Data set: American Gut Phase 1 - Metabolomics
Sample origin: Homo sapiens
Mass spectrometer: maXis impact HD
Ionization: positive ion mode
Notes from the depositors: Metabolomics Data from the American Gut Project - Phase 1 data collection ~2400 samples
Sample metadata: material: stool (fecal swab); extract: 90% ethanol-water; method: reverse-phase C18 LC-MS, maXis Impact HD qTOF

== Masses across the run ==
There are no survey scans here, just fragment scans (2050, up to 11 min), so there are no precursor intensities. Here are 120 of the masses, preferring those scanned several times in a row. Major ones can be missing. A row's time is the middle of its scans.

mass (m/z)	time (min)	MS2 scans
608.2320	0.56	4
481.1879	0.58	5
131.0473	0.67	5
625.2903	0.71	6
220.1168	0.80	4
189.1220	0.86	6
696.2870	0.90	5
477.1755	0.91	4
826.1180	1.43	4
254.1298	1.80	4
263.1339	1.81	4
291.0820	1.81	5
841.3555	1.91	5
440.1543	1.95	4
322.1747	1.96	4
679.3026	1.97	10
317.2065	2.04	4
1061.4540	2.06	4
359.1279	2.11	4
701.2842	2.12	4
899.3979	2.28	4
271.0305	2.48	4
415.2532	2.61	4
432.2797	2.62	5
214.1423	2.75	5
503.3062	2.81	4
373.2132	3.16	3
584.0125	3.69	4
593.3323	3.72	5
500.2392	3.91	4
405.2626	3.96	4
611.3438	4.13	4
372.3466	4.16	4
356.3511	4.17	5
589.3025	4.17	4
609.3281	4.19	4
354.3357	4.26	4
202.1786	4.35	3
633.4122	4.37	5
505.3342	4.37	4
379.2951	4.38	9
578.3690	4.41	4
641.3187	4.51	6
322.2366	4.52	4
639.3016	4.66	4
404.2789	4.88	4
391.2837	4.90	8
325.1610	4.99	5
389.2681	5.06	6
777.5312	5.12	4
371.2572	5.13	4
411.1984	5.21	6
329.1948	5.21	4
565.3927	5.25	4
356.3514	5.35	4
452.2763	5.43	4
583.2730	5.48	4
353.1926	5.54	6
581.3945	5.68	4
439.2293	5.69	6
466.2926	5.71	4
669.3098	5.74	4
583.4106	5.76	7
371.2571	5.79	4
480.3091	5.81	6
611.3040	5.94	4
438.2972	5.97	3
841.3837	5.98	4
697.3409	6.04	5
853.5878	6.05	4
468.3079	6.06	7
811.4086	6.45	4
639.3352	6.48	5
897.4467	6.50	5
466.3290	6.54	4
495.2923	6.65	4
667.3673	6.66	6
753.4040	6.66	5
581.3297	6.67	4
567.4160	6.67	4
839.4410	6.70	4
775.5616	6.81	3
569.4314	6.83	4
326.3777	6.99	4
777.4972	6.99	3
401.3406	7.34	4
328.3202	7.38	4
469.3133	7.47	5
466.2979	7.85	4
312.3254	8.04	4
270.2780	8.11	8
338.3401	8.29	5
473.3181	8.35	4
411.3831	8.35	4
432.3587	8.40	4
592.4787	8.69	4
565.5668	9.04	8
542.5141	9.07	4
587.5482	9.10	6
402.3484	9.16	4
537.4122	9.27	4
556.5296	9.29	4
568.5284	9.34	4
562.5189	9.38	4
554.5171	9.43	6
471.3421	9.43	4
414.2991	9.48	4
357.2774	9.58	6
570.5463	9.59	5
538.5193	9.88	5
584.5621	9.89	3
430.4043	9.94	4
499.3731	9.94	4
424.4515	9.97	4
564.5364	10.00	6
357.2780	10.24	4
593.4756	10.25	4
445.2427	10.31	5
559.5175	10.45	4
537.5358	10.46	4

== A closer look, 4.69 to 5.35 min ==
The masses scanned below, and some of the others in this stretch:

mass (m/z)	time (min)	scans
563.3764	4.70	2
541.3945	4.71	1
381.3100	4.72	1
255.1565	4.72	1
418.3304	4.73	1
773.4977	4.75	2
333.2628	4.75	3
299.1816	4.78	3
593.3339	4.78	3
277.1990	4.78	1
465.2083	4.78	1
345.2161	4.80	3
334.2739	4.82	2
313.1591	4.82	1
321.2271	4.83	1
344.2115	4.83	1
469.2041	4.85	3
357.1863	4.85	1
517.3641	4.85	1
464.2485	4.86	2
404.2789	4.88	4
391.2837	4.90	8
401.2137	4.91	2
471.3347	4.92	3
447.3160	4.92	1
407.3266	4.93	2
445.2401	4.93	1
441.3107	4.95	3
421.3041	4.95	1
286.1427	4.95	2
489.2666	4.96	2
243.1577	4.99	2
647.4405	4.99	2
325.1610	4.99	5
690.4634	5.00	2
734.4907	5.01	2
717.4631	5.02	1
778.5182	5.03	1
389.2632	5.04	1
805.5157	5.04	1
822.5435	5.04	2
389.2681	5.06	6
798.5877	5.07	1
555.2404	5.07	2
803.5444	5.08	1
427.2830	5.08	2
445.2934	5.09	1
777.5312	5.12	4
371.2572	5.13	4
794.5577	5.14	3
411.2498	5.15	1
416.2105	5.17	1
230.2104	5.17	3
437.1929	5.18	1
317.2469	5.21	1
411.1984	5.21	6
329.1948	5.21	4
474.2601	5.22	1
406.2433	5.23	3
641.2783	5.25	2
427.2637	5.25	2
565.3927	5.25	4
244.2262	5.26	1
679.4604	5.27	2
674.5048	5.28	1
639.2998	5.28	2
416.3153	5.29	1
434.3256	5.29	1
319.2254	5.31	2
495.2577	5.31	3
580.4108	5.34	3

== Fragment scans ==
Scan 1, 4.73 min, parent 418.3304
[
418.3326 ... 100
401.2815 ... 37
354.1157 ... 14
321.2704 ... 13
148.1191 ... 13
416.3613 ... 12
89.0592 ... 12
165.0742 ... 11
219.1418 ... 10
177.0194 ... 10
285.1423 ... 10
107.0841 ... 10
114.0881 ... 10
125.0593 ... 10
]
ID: Small ions: 125.0593 C7H9O2+, 107.0841 C8H11+, 89.0592 C4H9O2+. Possible markers: 89.0592 (polyethylene glycol unit).

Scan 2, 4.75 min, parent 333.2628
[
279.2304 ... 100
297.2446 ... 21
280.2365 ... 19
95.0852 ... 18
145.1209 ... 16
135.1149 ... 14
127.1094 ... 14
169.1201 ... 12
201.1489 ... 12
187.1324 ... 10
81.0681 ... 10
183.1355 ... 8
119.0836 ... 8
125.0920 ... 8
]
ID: Likely formula C18H36O5 ([M+H]+, ion C18H37O5+). Likely class: Fatty Acyls.
Annotated peaks: 279.2304 = C18H31O2+ (loss of 3 H2O) | 187.1324 = C10H19O3+ | 183.1355 = C11H19O2+ | 169.1201 = C10H17O2+ | 145.1209 = C8H17O2+ | 135.1149 = C10H15+ | 119.0836 = C9H11+ | 95.0852 = C7H11+
Ranked candidates for C18H36O5 [M+H]+: 10,11,12-trihydroxyoctadecanoic acid, CCCCCCC(O)C(O)C(O)CCCCCCCCC(=O)O 0.09 | 9,11,12-trihydroxyoctadecanoic acid, CCCCCCC(O)C(O)CC(O)CCCCCCCC(=O)O 0.04 | 9,10,12-trihydroxyoctadecanoic acid, CCCCCCC(O)CC(O)C(O)CCCCCCCC(=O)O 0.04 | Isophloionolic acid, O=C(O)CCCCCCCC(O)C(O)CCCCCCCCO 0.03 | something else 0.80

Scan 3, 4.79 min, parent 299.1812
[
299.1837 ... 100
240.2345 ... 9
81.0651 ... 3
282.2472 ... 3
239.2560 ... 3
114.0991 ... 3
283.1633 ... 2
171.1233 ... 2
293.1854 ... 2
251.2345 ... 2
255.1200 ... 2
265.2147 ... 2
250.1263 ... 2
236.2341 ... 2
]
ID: No confident match or formula.

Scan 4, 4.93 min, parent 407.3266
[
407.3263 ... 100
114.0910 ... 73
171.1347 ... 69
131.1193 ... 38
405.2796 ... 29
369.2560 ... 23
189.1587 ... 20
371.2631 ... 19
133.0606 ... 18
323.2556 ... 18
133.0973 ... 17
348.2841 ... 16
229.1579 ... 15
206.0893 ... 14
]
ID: Small ions: 114.0910 C6H12NO+.

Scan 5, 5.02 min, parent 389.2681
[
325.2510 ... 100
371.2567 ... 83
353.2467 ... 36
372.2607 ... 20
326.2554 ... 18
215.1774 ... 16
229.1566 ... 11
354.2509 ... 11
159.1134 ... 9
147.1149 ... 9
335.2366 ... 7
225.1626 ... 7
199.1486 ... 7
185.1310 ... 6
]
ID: Composition C24H37O4+; not identified further. Likely class: Steroids and steroid derivatives.
Annotated peaks: 371.2567 = C24H35O3+ (loss of H2O) | 353.2467 = C24H33O2+ (loss of 2 H2O) | 325.2510 = C23H33O+ (loss of CH2O2 + H2O) | 229.1566 = C16H21O+ | 225.1626 = C17H21+ | 215.1774 = C16H23+ | 185.1310 = C14H17+ | 147.1149 = C11H15+

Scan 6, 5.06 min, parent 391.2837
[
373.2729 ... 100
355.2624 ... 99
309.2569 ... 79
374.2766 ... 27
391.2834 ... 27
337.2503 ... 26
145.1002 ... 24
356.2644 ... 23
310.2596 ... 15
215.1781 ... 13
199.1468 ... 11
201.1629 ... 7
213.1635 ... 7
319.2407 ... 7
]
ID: Neutral formula C24H38O4 ([M+H]+); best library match 12-Ketolithocholic acid, SMILES CC(CCC(=O)O)C1CCC2C3CCC4CC(O)CCC4(C)C3CC(=O)C12C. Compound class: Lipids and lipid-like molecules / Steroids and steroid derivatives.
Annotated peaks: 391.2834 = precursor | 373.2729 = C24H37O3+ (loss of H2O) | 355.2624 = C24H35O2+ (loss of 2 H2O) | 337.2503 = C24H33O+ (loss of 3 H2O) | 319.2407 = C24H31+ | 309.2569 = C23H33+ | 215.1781 = C16H23+ | 201.1629 = C15H21+ | 199.1468 = C15H19+ | 145.1002 = C11H13+

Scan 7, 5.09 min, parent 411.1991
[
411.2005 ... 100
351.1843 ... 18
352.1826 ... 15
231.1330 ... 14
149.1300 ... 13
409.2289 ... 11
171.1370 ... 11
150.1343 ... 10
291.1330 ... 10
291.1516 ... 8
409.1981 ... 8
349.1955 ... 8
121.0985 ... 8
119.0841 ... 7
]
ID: Best ion formula, uncertain: C19H32NaO8+.

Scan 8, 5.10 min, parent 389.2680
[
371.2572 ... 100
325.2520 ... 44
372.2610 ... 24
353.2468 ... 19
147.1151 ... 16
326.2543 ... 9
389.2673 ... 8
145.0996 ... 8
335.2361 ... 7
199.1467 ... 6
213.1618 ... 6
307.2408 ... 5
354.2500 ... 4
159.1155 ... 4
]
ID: [M+H]+ of C24H36O4; a weak lead is 3,12-Diketocholanic acid, CC(CCC(=O)O)C1CCC2C3CCC4CC(=O)CCC4(C)C3CC(=O)C12C or something close to it. Likely class: Steroids and steroid derivatives.
Annotated peaks: 389.2673 = precursor | 371.2572 = C24H35O3+ (loss of H2O) | 335.2361 = C24H31O+ (loss of 3 H2O) | 307.2408 = C23H31+ | 213.1618 = C16H21+ | 199.1467 = C15H19+ | 147.1151 = C11H15+ | 145.0996 = C11H13+
Ranked candidates for C24H36O4 [M+H]+: 3,12-Diketocholanic acid, CC(CCC(=O)O)C1CCC2C3CCC4CC(=O)CCC4(C)C3CC(=O)C12C 0.32 | 7,12-Dioxo-5beta-cholan-24-oic acid, CC(CCC(=O)O)C1CCC2C3C(=O)CC4CCCCC4(C)C3CC(=O)C12C 0.05 | something else 0.63

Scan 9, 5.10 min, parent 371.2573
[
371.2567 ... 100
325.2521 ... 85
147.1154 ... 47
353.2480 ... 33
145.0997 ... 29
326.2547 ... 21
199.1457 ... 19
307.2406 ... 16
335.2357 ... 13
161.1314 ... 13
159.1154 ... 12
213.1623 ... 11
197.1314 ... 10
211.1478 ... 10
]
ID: Comes out with scan 8, and together they fit one molecule, C24H36O4, as [M+H]+ there and [M+H-H2O]+ here. So this ion is probably C24H35O3+.
Annotated peaks: 371.2567 = precursor | 335.2357 = C24H31O+ (loss of 2 H2O) | 307.2406 = C23H31+ (loss of CH2O2 + H2O) | 213.1623 = C16H21+ | 199.1457 = C15H19+ | 197.1314 = C15H17+ | 161.1314 = C12H17+ | 159.1154 = C12H15+ | 147.1154 = C11H15+ | 145.0997 = C11H13+

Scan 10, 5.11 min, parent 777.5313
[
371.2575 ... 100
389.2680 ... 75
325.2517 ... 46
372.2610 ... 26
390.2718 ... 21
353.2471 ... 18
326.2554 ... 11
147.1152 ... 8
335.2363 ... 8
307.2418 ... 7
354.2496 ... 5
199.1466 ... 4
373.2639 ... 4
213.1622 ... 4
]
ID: Appears at about the same time as scan 8, and the two masses fit one molecule, C24H36O4, as [M+H]+ there and [2M+H]+ here. So this ion is probably C48H73O8+.

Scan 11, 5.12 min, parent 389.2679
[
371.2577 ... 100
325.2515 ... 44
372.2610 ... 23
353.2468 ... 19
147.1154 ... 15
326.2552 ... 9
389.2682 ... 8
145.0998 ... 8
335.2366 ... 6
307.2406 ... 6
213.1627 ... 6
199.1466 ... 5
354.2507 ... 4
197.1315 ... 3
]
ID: Composition C24H37O4+; not identified further.

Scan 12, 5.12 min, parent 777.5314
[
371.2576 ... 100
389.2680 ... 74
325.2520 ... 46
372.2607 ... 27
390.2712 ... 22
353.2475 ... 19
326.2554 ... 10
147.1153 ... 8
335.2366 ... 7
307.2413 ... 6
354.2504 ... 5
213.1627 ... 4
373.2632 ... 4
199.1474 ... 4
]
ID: Comes out with scan 8, and the two masses fit one molecule, C24H36O4, as [M+H]+ there and [2M+H]+ here. So this ion is probably C48H73O8+.

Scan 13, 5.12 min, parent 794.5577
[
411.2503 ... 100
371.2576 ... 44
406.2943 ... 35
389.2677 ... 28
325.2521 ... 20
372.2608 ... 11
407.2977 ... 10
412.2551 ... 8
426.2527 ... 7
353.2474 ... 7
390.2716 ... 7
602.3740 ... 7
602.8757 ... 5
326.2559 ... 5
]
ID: Appears at about the same time as scan 8, and the two masses fit one molecule, C24H36O4, as [M+H]+ there and [2M+NH4]+ here. That would make the ion C48H76NO8+.
Annotated peaks: 411.2503 = C26H35O4+ | 406.2943 = C24H40NO4+ | 371.2576 = C27H33N+•

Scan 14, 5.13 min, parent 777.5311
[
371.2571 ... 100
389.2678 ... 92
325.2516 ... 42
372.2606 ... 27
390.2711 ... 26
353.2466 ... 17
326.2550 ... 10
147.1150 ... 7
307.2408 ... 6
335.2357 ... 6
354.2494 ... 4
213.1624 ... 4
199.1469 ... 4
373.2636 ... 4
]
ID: Comes out with scan 8, and together they fit one molecule, C24H36O4, as [M+H]+ there and [2M+H]+ here. The ion is then C48H73O8+.
Annotated peaks: 389.2678 = C24H37O4+ | 371.2571 = C24H35O3+ | 353.2466 = C24H33O2+ | 335.2357 = C24H31O+ | 325.2516 = C23H33O+ | 307.2408 = C23H31+ | 147.1150 = C11H15+

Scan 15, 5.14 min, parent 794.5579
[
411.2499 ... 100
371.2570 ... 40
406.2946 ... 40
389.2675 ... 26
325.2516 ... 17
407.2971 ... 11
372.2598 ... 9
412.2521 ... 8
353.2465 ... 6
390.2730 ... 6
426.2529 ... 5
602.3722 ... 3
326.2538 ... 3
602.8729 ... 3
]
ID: Elutes with scan 8, and the two masses fit one molecule, C24H36O4, as [M+H]+ there and [2M+NH4]+ here. The ion is then C48H76NO8+.
Annotated peaks: 411.2499 = C26H35O4+ | 353.2465 = C24H33O2+ | 325.2516 = C23H33O+

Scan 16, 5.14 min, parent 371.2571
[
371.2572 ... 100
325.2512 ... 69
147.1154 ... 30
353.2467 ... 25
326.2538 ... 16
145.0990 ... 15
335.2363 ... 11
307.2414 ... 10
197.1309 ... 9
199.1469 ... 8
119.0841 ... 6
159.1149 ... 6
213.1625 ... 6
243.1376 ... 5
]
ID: Elutes with scan 8, and the two masses fit one molecule, C24H36O4, as [M+H]+ there and [M+H-H2O]+ here. That would make the ion C24H35O3+.
Annotated peaks: 371.2572 = precursor | 353.2467 = C24H33O2+ (loss of H2O) | 335.2363 = C24H31O+ (loss of 2 H2O) | 325.2512 = C23H33O+ (loss of CH2O2) | 213.1625 = C16H21+ | 199.1469 = C15H19+ | 197.1309 = C15H17+ | 159.1149 = C12H15+ | 147.1154 = C11H15+ | 145.0990 = C11H13+ | 119.0841 = C9H11+

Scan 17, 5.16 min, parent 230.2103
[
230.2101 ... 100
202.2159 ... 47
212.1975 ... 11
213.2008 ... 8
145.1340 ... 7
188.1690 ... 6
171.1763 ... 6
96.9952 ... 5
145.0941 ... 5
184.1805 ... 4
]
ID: Composition C13H28NO2+; not identified further. A better scan would help confirm this.

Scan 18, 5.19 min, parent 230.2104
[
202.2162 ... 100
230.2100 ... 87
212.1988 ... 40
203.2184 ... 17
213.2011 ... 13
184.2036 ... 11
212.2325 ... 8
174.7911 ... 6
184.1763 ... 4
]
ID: Composition C13H28NO2+; not identified further. A better scan would help confirm this.

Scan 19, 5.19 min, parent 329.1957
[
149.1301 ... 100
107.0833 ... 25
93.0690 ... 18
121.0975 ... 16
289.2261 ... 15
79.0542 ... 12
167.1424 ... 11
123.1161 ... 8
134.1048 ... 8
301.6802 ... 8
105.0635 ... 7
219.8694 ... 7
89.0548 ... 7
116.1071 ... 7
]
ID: Composition C17H29O6+; not identified further. A better scan would help confirm this. Some main peaks are unassigned, so the spectrum may be mixed.

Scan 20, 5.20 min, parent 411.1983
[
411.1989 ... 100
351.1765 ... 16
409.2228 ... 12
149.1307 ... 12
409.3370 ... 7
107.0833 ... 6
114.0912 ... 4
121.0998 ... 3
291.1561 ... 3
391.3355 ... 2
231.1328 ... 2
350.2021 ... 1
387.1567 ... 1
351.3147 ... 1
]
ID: Mass differences fit C6H12O6 to 231.1328. Small ions: 149.1307 C11H17+, 121.0998 C9H13+, 114.0912 C6H12NO+.

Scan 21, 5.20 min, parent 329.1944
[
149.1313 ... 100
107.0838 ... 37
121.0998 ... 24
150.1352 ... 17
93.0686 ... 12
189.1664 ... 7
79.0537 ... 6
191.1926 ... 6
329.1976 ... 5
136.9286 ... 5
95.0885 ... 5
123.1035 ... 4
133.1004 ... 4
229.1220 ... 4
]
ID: Likely formula C17H28O6 ([M+H]+, ion C17H29O6+). A better scan would help confirm this.
Annotated peaks: 149.1313 = C11H17+ | 121.0998 = C9H13+ | 107.0838 = C8H11+ | 93.0686 = C7H9+ | 79.0537 = C6H7+

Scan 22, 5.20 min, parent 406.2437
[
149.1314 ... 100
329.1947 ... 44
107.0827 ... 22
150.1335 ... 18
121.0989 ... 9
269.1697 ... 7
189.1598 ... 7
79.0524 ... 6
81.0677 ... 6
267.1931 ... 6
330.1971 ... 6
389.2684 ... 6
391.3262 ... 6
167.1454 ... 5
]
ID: Best ion formula, uncertain: C19H36NO8+. A better scan would help confirm this.
Annotated peaks: 329.1947 = C17H29O6+ (loss of C2H7NO2) | 267.1931 = C16H27O3+ | 149.1314 = C11H17+

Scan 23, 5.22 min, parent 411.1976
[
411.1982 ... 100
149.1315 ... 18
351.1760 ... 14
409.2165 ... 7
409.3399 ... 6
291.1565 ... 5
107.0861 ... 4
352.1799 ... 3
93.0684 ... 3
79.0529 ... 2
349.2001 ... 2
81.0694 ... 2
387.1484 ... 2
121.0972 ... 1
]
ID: Likely formula C19H32O8 ([M+Na]+, ion C19H32NaO8+). Likely class: Carboxylic acids and derivatives.
Annotated peaks: 411.1982 = precursor | 351.1760 = C17H28NaO6+ (loss of C2H4O2) | 291.1565 = C17H23O4+ | 149.1315 = C11H17+ | 93.0684 = C7H9+ | 81.0694 = C6H9+ | 79.0529 = C6H7+

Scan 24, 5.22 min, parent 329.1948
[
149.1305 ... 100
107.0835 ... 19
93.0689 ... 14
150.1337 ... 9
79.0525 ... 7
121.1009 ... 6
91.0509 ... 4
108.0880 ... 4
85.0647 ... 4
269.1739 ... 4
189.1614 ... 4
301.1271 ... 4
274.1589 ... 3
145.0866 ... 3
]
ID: Composition C17H29O6+; not identified further. A better scan would help confirm this.
Annotated peaks: 149.1305 = C11H17+ | 121.1009 = C9H13+ | 93.0689 = C7H9+ | 85.0647 = C5H9O+

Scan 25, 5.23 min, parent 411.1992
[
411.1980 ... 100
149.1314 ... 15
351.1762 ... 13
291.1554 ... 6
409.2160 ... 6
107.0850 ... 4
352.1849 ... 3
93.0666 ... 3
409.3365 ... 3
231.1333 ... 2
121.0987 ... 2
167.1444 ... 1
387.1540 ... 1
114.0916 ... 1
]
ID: Likely formula C19H32O8 ([M+Na]+, ion C19H32NaO8+). Likely class: Carboxylic acids and derivatives.
Annotated peaks: 411.1980 = precursor | 231.1333 = C13H20NaO2+ | 149.1314 = C11H17+ | 107.0850 = C8H11+

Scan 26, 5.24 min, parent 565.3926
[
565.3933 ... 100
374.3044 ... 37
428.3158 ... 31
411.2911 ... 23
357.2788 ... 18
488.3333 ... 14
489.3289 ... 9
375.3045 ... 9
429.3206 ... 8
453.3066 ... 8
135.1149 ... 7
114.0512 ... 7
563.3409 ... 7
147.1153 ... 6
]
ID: Small ions: 147.1153 C11H15+, 135.1149 C10H15+.

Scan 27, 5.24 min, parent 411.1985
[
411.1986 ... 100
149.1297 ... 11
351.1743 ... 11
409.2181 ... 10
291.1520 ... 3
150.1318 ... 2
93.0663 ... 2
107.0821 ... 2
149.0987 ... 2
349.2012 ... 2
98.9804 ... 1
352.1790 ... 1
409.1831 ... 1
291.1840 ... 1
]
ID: Mass differences fit C2H4O2 to 351.1743.

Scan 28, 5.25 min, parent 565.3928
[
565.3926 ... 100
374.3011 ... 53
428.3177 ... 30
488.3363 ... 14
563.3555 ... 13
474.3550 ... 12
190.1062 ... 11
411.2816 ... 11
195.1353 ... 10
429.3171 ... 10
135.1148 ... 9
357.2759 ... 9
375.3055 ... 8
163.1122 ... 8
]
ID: Not annotated.

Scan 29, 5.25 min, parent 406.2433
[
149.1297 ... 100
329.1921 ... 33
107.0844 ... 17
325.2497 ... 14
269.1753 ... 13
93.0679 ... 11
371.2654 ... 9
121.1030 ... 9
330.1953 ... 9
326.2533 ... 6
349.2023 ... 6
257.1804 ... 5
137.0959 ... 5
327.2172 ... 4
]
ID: Appears at about the same time as scan 23, and the two masses fit one molecule, C19H32O8, as [M+Na]+ there and [M+NH4]+ here. The ion is then C19H36NO8+.

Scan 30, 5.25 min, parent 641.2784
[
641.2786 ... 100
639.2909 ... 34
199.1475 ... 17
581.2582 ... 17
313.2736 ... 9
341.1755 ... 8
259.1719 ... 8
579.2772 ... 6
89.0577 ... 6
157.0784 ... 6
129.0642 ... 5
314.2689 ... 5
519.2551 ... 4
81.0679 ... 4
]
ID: Small ions: 129.0642 C5H9N2O2+.

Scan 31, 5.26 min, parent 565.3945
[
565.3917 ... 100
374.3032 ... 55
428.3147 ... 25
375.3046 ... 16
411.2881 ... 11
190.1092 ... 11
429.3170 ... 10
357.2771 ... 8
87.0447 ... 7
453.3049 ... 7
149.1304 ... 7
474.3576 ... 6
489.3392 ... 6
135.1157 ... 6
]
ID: Small ions: 149.1304 C11H17+, 135.1157 C10H15+.

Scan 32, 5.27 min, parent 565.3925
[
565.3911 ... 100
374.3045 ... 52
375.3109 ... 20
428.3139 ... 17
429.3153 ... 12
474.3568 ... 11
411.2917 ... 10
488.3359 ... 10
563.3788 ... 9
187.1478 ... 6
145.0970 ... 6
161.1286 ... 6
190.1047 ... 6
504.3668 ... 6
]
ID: Unassigned.

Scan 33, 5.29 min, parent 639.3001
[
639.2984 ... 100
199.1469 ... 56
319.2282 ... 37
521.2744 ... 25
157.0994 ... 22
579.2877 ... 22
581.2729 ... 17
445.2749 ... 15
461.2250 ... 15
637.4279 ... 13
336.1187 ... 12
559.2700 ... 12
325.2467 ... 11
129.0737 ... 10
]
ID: Small ions: 157.0994 C12H13+.

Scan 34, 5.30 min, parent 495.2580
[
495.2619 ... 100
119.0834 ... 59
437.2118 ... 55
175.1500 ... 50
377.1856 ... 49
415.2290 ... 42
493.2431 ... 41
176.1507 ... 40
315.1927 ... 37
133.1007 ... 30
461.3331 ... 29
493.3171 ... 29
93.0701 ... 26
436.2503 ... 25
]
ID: Mass differences fit C6H12O6 to 315.1927. Small ions: 133.1007 C10H13+, 93.0701 C7H9+.

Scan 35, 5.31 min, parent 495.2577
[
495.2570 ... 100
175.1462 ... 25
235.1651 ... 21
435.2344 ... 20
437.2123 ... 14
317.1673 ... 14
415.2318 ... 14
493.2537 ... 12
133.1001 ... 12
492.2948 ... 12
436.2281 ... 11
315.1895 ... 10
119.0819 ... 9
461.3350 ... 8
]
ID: Mass differences fit C2H4O2 to 435.2344. Small ions: 133.1001 C10H13+.

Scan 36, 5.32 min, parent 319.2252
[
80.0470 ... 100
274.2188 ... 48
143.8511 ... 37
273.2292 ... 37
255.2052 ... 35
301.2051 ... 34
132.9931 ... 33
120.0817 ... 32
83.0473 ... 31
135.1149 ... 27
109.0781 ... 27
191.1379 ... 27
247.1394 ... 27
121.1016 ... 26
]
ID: Small ions: 135.1149 C10H15+.

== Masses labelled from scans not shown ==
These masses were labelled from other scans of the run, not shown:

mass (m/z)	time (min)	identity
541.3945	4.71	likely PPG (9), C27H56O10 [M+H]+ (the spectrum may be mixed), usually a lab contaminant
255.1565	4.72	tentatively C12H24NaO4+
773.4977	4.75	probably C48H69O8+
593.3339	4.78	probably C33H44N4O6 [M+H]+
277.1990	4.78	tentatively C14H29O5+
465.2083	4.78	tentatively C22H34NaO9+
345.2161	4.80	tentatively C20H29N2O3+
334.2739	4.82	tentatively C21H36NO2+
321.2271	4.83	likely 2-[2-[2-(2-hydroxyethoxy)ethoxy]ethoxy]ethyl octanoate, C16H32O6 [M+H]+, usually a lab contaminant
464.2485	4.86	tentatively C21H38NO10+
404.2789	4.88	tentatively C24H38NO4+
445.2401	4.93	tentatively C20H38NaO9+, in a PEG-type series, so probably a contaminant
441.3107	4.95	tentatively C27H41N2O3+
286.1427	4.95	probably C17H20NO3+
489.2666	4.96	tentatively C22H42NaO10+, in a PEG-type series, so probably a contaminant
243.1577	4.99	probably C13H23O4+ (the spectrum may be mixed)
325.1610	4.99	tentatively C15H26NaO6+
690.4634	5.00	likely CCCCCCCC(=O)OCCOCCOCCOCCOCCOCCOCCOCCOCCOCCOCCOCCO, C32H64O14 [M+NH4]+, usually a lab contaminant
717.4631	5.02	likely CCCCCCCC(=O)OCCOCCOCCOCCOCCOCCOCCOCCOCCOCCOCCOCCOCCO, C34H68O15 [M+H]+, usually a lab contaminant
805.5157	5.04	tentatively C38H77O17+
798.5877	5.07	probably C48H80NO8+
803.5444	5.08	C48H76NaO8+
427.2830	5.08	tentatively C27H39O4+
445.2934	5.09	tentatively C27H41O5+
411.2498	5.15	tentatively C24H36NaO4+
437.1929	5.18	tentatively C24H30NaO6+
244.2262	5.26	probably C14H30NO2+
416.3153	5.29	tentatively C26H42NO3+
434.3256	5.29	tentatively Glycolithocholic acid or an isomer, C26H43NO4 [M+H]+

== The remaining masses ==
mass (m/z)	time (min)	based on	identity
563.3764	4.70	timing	probably [M+Na]+ of the molecule that gives 541.3945 (likely PPG (9)), usually a lab contaminant
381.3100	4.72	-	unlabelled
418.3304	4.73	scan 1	unlabelled
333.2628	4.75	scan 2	probably C18H36O5 [M+H]+
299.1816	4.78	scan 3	unlabelled
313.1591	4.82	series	probably a PEG-type polymer or detergent, one of a series with steps of C2H4O
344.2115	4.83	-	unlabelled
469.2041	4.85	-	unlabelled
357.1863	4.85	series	probably a PEG-type polymer or detergent, one of a series with steps of C2H4O
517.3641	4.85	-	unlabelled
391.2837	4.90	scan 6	putatively 12-Ketolithocholic acid, C24H38O4 [M+H]+
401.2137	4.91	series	probably a PEG-type polymer or detergent, one of a series with steps of C2H4O
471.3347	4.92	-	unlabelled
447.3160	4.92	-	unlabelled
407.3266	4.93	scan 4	unlabelled
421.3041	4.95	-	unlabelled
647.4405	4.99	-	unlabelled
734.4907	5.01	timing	probably [M+NH4]+ of the molecule that gives 717.4631 (C34H68O15), usually a lab contaminant
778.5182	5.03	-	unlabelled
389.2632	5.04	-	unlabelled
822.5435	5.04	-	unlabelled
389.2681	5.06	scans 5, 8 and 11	tentatively 3,12-Diketocholanic acid or an isomer, C24H36O4 [M+H]+
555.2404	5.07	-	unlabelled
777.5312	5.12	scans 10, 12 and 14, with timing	probably [2M+H]+ of the molecule that gives 389.2681 (tentatively 3,12-Diketocholanic acid or an isomer)
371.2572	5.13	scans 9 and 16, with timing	probably [M+H-H2O]+ of the molecule that gives 389.2681 (tentatively 3,12-Diketocholanic acid or an isomer)
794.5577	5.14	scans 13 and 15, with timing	probably [2M+NH4]+ of the molecule that gives 389.2681 (tentatively 3,12-Diketocholanic acid or an isomer)
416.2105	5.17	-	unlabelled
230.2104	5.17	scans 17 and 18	probably C13H28NO2+
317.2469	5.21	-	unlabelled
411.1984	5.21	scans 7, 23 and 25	probably C19H32O8 [M+Na]+
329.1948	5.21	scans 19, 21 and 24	probably C17H28O6 [M+H]+
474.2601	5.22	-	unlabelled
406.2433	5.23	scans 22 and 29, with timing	probably [M+NH4]+ of the molecule that gives 411.1984 (C19H32O8)
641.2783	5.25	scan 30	unlabelled
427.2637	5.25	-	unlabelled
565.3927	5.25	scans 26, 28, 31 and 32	unlabelled
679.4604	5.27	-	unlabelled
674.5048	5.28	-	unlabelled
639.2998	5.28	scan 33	unlabelled
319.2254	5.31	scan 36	unlabelled
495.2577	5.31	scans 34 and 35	unlabelled
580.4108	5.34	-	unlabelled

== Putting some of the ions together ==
- At 4.71 min, 2 masses probably come from one molecule, likely PPG (9) (C27H56O10), usually a lab contaminant: 541.3945 [M+H]+ and 563.3764 [M+Na]+.
- At 5.02 min, 2 masses probably come from one molecule, likely CCCCCCCC(=O)OCCOCCOCCOCCOCCOCCOCCOCCOCCOCCOCCOCCOCCO (C34H68O15), usually a lab contaminant: 717.4631 [M+H]+ and 734.4907 [M+NH4]+.
- At 5.06 min, 4 masses probably come from one molecule, tentatively 3,12-Diketocholanic acid or an isomer (C24H36O4): 389.2681 [M+H]+, 371.2572 [M+H-H2O]+, 777.5312 [2M+H]+ and 794.5577 [2M+NH4]+.
- At 5.21 min, 2 masses probably come from one molecule, C19H32O8: 411.1984 [M+Na]+ and 406.2433 [M+NH4]+.